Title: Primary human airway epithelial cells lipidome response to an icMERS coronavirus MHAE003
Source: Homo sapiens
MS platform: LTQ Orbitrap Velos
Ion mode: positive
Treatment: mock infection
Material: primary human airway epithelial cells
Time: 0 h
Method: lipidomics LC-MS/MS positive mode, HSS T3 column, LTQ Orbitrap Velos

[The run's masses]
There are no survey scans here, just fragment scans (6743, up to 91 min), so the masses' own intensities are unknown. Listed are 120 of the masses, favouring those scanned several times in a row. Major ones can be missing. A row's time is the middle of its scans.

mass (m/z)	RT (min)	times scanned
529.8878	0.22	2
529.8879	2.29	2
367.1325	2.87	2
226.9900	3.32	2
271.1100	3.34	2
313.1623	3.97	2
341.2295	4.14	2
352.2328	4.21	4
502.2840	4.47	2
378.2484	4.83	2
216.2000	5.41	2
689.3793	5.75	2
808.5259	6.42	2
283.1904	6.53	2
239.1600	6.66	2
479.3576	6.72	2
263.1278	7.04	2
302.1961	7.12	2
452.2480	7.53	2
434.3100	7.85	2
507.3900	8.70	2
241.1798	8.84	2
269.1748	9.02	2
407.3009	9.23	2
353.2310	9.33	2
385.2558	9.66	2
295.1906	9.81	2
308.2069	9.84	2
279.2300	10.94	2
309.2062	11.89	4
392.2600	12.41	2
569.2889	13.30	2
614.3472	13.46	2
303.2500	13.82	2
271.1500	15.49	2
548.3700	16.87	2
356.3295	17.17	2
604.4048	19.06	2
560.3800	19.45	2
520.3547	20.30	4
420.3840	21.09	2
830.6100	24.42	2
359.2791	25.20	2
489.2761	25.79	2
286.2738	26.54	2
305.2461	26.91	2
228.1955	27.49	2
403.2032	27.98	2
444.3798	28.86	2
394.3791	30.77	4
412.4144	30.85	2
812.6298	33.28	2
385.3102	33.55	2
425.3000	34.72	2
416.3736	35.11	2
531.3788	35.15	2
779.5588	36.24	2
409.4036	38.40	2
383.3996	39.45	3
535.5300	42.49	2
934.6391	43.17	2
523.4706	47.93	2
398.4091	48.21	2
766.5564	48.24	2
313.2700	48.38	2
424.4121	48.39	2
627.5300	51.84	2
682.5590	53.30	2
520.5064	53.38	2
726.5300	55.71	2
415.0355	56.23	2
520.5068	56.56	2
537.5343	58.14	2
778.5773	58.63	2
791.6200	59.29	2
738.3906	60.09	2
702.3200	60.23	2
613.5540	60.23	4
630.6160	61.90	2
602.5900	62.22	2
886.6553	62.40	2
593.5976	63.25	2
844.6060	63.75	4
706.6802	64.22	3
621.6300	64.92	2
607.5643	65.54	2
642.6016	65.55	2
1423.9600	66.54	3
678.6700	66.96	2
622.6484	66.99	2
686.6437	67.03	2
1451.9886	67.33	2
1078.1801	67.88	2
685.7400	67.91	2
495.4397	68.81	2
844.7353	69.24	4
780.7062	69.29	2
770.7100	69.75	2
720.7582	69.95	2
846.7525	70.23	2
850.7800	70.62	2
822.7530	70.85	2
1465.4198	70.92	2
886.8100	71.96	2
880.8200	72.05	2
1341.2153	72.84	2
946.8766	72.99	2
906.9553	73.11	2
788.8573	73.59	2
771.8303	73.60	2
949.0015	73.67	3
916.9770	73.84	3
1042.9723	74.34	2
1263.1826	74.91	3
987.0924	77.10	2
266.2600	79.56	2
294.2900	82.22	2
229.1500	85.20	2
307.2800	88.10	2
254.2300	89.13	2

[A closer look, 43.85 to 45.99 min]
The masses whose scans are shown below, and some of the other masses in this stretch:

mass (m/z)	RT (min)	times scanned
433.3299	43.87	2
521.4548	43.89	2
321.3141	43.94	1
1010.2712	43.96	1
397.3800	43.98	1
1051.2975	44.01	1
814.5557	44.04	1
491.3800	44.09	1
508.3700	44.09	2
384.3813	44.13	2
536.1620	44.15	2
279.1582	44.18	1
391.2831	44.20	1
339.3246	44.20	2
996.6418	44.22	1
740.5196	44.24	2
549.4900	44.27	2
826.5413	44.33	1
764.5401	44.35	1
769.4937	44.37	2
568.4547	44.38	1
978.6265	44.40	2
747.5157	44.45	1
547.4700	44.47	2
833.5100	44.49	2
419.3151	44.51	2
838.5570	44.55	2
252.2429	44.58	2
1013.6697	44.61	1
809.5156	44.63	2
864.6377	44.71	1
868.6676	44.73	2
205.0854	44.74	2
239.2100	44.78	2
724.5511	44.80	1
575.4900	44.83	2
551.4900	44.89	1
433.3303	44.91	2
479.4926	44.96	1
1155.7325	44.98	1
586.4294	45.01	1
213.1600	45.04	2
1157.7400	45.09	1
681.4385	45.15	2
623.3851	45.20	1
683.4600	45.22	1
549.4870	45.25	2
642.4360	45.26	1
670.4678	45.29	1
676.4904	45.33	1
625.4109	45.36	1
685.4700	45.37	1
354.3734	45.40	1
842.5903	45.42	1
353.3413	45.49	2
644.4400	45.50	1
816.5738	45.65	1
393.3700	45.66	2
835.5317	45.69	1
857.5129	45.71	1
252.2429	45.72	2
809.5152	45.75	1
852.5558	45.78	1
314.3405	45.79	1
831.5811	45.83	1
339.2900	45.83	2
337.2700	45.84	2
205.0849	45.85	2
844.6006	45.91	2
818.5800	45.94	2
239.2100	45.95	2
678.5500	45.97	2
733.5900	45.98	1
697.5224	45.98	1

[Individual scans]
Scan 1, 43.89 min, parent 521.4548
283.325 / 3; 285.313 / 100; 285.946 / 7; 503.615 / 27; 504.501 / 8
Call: The ion is C33H61O4+. A better scan would help confirm this.

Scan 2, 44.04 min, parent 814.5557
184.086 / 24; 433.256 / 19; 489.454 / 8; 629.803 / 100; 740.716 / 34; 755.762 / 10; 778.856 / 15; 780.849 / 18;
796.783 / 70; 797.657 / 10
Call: Tentative composition C42H82NNaO10P+. Much of the strong signal is not assigned to this ion.

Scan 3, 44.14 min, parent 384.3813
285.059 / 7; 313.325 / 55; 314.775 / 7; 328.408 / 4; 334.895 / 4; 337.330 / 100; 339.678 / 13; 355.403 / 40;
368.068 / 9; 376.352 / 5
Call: Tentative composition C24H50NO2+. A better scan would help confirm this. Much of the strong signal is not assigned to this ion.

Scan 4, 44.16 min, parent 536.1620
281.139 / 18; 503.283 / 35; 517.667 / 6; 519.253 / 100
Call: Likely siloxane background ion. A better scan would help confirm this.

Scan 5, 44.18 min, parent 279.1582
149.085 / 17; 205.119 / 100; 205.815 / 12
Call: Tentative composition C16H23O4+. Much of the strong signal is not assigned to this ion.

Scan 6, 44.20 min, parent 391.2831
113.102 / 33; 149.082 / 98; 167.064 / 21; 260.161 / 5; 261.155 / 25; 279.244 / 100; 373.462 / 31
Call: Tentative composition C24H39O4+. A better scan would help confirm this. Much of the strong signal is not assigned to this ion.

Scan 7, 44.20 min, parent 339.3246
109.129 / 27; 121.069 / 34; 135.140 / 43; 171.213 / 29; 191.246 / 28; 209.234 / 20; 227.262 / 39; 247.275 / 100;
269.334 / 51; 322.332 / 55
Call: The ion is C22H43O2+. A better scan would help confirm this.

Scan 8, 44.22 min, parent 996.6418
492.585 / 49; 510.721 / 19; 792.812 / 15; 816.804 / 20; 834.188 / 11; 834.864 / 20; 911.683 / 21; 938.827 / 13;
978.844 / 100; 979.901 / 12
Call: Tentative composition C50H94NO18+. This ion alone may not settle the call. Much of the strong signal is not assigned to this ion.

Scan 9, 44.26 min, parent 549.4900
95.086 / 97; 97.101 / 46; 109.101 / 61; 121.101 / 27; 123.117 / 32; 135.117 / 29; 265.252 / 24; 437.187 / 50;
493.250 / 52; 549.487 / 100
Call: Tentative composition C35H65O4+.
Assigned peaks: 95.086 C7H11+ | 97.101 C7H13+ | 109.101 C8H13+ | 121.101 C9H13+ | 123.117 C9H15+ | 135.117 C10H15+ | 265.252 C18H33O+ | 549.487 precursor

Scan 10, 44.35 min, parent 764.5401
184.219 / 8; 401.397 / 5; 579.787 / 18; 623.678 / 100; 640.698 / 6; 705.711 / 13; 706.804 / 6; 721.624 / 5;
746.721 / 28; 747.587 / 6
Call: Tentative composition C40H79NO10P+. Much of the strong signal is not assigned to this ion.

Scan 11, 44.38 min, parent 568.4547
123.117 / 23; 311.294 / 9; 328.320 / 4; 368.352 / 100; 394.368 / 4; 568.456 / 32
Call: Likely formula C33H61NO6 ([M+H]+, ion C33H62NO6+).
Assigned peaks: 123.117 C9H15+ | 311.294 C20H39O2+ | 368.352 C23H46NO2+ | 394.368 C25H48NO2+ (C8H14O4 lost) | 568.456 precursor
Chance of each structure for C33H61NO6 [M+H]+: CCCCCCCCCCCCCCCCCC(=O)OCCN1C(C)(C)CC(OC(=O)CCC(=O)O)CC1(C)C (in silico): 21% | other: 79%

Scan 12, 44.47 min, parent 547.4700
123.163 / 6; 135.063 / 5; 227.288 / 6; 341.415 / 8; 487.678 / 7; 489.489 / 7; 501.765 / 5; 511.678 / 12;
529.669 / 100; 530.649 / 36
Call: The ion is C35H63O4+. A better scan would help confirm this.

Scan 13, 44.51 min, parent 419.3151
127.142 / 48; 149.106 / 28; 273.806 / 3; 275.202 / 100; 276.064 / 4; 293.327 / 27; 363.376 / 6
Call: The ion is C26H43O4+. A better scan would help confirm this. Much of the strong signal is not assigned to this ion.

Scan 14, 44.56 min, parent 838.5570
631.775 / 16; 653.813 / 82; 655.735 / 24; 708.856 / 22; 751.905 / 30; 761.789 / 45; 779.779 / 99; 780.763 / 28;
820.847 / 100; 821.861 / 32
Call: Tentative composition C46H81NO10P+. Much of the strong signal is not assigned to this ion.

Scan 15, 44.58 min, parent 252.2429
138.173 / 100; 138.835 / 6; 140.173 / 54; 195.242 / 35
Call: The ion is C15H30N3+. A better scan would help confirm this. Much of the strong signal is not assigned to this ion.

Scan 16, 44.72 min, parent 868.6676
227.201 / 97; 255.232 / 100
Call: Likely formula C46H90O13 ([M+NH4]+, ion C46H94NO13+). A better scan would help confirm this.
Assigned peaks: 227.201 C14H27O2+ | 255.232 C16H31O2+
Chance of each structure for C46H90O13 [M+NH4]+: CCCCCCCCCCCCCC(=O)OCCOCCOCCOCCOCCOCCOCCOCCOCCOCCOC(=O)CCCCCCCCCCC (in silico): 18% | other: 82%

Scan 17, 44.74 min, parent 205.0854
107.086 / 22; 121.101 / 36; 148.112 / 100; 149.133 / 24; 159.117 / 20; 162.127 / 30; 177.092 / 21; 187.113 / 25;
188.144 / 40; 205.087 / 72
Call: Tentative composition C12H13O3+. A better scan would help confirm this.

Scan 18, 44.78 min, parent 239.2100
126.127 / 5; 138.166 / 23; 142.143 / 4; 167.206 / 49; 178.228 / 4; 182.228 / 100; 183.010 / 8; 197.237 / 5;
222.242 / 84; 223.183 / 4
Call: The ion is C14H27N2O+. A better scan would help confirm this. Much of the strong signal is not assigned to this ion.

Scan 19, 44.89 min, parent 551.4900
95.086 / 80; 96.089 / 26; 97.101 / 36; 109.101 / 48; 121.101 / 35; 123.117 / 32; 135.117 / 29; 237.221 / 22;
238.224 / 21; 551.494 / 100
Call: Small ions: 135.117 C10H15+, 123.117 C9H15+, 121.101 C9H13+, 109.101 C8H13+, 97.101 C7H13+, 95.086 C7H11+. No confident formula. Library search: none.

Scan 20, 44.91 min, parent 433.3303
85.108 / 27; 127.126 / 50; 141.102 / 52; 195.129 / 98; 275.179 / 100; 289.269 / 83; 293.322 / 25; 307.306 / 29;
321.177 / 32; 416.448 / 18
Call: Tentative composition C27H45O4+. A better scan would help confirm this. Much of the strong signal is not assigned to this ion.

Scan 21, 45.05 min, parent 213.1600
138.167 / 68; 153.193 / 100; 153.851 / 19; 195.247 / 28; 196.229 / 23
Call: Tentative composition C11H21N2O2+. A better scan would help confirm this. Much of the strong signal is not assigned to this ion.

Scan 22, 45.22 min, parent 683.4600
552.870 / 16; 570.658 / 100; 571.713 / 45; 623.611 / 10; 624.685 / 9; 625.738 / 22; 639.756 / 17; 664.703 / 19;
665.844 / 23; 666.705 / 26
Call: Tentative composition C40H63N2O7+. This ion alone may not settle the call. Much of the strong signal is not assigned to this ion.

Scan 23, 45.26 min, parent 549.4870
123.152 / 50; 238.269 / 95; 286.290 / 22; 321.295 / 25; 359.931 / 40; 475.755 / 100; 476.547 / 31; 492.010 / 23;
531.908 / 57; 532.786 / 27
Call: The ion is C35H65O4+. A better scan would help confirm this.

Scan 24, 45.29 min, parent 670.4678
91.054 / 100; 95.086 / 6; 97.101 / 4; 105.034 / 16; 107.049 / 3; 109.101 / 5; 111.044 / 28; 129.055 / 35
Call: Small ions: 95.086 C7H11+, 91.054 C7H7+. Candidate ion formulas, none certain: C40H64NO7+ 0.29; C37H68NO7S+ 0.11. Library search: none.

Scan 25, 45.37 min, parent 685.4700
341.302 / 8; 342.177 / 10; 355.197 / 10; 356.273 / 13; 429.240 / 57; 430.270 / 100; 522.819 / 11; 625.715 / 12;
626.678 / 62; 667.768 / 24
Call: Likely siloxane background ion. A better scan would help confirm this.

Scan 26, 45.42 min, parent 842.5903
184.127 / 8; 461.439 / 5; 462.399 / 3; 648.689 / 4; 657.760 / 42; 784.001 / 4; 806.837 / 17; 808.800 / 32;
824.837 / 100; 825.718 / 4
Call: Tentative composition C46H85NO10P+. A better scan would help confirm this. Much of the strong signal is not assigned to this ion.

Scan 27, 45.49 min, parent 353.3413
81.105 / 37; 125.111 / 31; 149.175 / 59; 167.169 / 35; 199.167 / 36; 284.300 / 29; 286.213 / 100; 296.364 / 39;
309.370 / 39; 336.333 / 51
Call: The ion is C23H45O2+. A better scan would help confirm this. Much of the strong signal is not assigned to this ion.

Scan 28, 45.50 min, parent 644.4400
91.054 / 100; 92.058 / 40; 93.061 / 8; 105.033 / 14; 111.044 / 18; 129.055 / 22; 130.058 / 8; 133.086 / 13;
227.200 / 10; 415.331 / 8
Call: Tentative composition C38H60NO7+. What was isolated is the M+2 isotope of that ion.

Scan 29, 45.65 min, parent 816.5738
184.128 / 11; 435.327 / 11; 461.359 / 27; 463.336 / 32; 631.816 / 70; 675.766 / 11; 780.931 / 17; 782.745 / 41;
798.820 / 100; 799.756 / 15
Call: The ion is C44H83NO10P+. A better scan would help confirm this. Much of the strong signal is not assigned to this ion.

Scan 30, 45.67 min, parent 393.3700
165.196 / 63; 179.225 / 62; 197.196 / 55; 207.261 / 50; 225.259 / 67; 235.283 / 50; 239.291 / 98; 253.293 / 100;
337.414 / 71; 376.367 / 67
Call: Tentative composition C26H49O2+. A better scan would help confirm this. Much of the strong signal is not assigned to this ion.

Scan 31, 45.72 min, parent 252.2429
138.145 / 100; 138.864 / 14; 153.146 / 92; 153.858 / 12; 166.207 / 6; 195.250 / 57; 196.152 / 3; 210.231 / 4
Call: The ion is C15H30N3+. A better scan would help confirm this. Much of the strong signal is not assigned to this ion.

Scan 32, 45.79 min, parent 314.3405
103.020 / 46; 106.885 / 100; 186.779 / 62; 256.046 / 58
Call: Tentative composition C20H44NO+. A better scan would help confirm this.

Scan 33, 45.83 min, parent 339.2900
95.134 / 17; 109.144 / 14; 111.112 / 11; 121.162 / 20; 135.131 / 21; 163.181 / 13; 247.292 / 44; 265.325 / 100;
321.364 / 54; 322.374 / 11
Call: The ion is C21H39O3+. A better scan would help confirm this. Much of the strong signal is not assigned to this ion.

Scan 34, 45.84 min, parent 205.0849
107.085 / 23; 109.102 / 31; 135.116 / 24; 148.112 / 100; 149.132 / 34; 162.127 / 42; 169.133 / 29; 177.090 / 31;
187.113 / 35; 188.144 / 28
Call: Tentative composition C12H13O3+. A better scan would help confirm this.

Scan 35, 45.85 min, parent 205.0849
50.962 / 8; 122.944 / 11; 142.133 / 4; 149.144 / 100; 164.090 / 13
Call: Tentative composition C12H13O3+. A better scan would help confirm this. Much of the strong signal is not assigned to this ion.

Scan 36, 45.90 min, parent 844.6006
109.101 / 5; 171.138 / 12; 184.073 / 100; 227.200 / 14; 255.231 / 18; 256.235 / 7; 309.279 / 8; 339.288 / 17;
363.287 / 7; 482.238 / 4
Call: Tentative composition C46H87NO10P+.
Assigned peaks: 109.101 C8H13+ | 171.138 C10H19O2+ | 184.073 C5H15NO4P+ | 227.200 C14H27O2+ | 255.231 C16H31O2+ | 309.279 C20H37O2+ | 339.288 C21H39O3+ | 363.287 C23H39O3+

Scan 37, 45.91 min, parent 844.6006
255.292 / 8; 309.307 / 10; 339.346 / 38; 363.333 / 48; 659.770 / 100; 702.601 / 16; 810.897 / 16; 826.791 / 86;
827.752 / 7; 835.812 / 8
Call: Tentative composition C46H87NO10P+. A better scan would help confirm this. Much of the strong signal is not assigned to this ion.

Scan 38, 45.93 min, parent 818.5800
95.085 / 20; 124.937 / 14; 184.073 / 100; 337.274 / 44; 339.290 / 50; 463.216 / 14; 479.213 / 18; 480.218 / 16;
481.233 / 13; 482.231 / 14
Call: Small ions: 95.085 C7H11+. No confident formula. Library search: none.

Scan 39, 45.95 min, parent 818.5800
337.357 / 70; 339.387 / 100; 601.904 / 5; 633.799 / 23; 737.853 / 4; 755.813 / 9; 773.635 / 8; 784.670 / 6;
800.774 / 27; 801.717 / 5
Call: Tentative composition C44H83NO10P+. What was isolated is the M+2 isotope of that ion.

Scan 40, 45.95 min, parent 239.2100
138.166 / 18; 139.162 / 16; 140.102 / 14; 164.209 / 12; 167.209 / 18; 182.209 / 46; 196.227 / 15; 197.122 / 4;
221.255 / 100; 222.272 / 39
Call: The ion is C14H27N2O+. A better scan would help confirm this. Much of the strong signal is not assigned to this ion.

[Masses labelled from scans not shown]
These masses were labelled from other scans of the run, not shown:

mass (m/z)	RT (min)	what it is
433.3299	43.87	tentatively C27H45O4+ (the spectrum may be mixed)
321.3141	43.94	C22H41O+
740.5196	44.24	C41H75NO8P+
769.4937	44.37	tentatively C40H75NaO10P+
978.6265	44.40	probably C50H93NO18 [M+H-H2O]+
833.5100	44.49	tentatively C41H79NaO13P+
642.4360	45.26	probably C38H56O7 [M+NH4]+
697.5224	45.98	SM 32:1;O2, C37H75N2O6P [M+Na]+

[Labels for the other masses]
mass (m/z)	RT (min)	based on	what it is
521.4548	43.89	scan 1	probably C33H61O4+
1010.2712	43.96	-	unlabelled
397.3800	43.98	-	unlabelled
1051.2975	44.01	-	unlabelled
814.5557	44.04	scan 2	tentatively C42H82NNaO10P+ (the spectrum may be mixed)
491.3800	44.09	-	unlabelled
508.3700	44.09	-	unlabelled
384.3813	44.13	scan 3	tentatively C24H50NO2+ (the spectrum may be mixed)
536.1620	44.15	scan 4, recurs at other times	probably a siloxane background ion (perhaps background, or a peak's tail)
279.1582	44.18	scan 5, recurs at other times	tentatively C16H23O4+ (the spectrum may be mixed) (perhaps background, or a peak's tail)
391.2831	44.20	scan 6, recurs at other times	tentatively C24H39O4+ (the spectrum may be mixed) (perhaps background, or a peak's tail)
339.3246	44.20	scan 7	probably C22H43O2+
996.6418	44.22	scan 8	tentatively C50H94NO18+ (the spectrum may be mixed)
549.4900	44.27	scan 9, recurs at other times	tentatively C35H65O4+ (perhaps background, or a peak's tail)
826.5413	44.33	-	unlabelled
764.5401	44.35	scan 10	tentatively C40H79NO10P+ (the spectrum may be mixed)
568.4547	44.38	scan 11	probably C33H61NO6 [M+H]+
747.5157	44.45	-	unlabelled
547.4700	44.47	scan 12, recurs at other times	probably C35H63O4+ (perhaps background, or a peak's tail)
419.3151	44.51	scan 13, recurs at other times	probably C26H43O4+ (the spectrum may be mixed) (perhaps background, or a peak's tail)
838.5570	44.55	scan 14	tentatively C46H81NO10P+ (the spectrum may be mixed)
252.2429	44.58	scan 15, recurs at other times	probably C15H30N3+ (the spectrum may be mixed) (perhaps background, or a peak's tail)
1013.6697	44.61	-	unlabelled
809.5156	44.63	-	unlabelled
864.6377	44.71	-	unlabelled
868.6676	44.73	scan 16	probably C46H90O13 [M+NH4]+
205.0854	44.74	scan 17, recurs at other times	tentatively C12H13O3+ (perhaps background, or a peak's tail)
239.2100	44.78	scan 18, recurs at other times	probably C14H27N2O+ (the spectrum may be mixed) (perhaps background, or a peak's tail)
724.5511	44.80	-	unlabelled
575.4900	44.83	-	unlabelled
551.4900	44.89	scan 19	unlabelled
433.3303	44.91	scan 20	tentatively C27H45O4+ (the spectrum may be mixed)
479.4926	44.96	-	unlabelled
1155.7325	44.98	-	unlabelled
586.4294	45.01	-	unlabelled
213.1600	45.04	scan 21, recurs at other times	tentatively C11H21N2O2+ (the spectrum may be mixed) (perhaps background, or a peak's tail)
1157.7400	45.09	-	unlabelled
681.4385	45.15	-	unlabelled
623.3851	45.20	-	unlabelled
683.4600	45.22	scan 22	tentatively C40H63N2O7+ (the spectrum may be mixed)
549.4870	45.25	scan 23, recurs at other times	probably C35H65O4+ (perhaps background, or a peak's tail)
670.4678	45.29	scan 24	unlabelled
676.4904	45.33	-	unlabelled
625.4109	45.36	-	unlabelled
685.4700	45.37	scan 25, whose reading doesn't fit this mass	unlabelled
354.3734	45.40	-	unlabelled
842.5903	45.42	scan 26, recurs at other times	tentatively C46H85NO10P+ (the spectrum may be mixed) (perhaps background, or a peak's tail)
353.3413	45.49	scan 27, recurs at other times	probably C23H45O2+ (the spectrum may be mixed) (perhaps background, or a peak's tail)
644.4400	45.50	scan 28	perhaps an isotope peak of C38H60NO7+
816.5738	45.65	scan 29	probably C44H83NO10P+ (the spectrum may be mixed)
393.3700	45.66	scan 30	tentatively C26H49O2+ (the spectrum may be mixed)
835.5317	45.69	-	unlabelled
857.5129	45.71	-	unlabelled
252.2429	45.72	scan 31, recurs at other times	probably C15H30N3+ (the spectrum may be mixed) (perhaps background, or a peak's tail)
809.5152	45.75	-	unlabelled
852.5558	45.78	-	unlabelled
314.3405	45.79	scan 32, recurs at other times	tentatively C20H44NO+ (perhaps background, or a peak's tail)
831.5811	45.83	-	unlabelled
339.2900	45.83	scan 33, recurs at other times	probably C21H39O3+ (the spectrum may be mixed) (perhaps background, or a peak's tail)
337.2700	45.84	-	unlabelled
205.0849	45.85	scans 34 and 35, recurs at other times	tentatively C12H13O3+ (perhaps background, or a peak's tail)
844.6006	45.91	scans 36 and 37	tentatively C46H87NO10P+
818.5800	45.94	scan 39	perhaps an isotope peak of C44H83NO10P+
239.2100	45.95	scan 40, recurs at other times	probably C14H27N2O+ (the spectrum may be mixed) (perhaps background, or a peak's tail)
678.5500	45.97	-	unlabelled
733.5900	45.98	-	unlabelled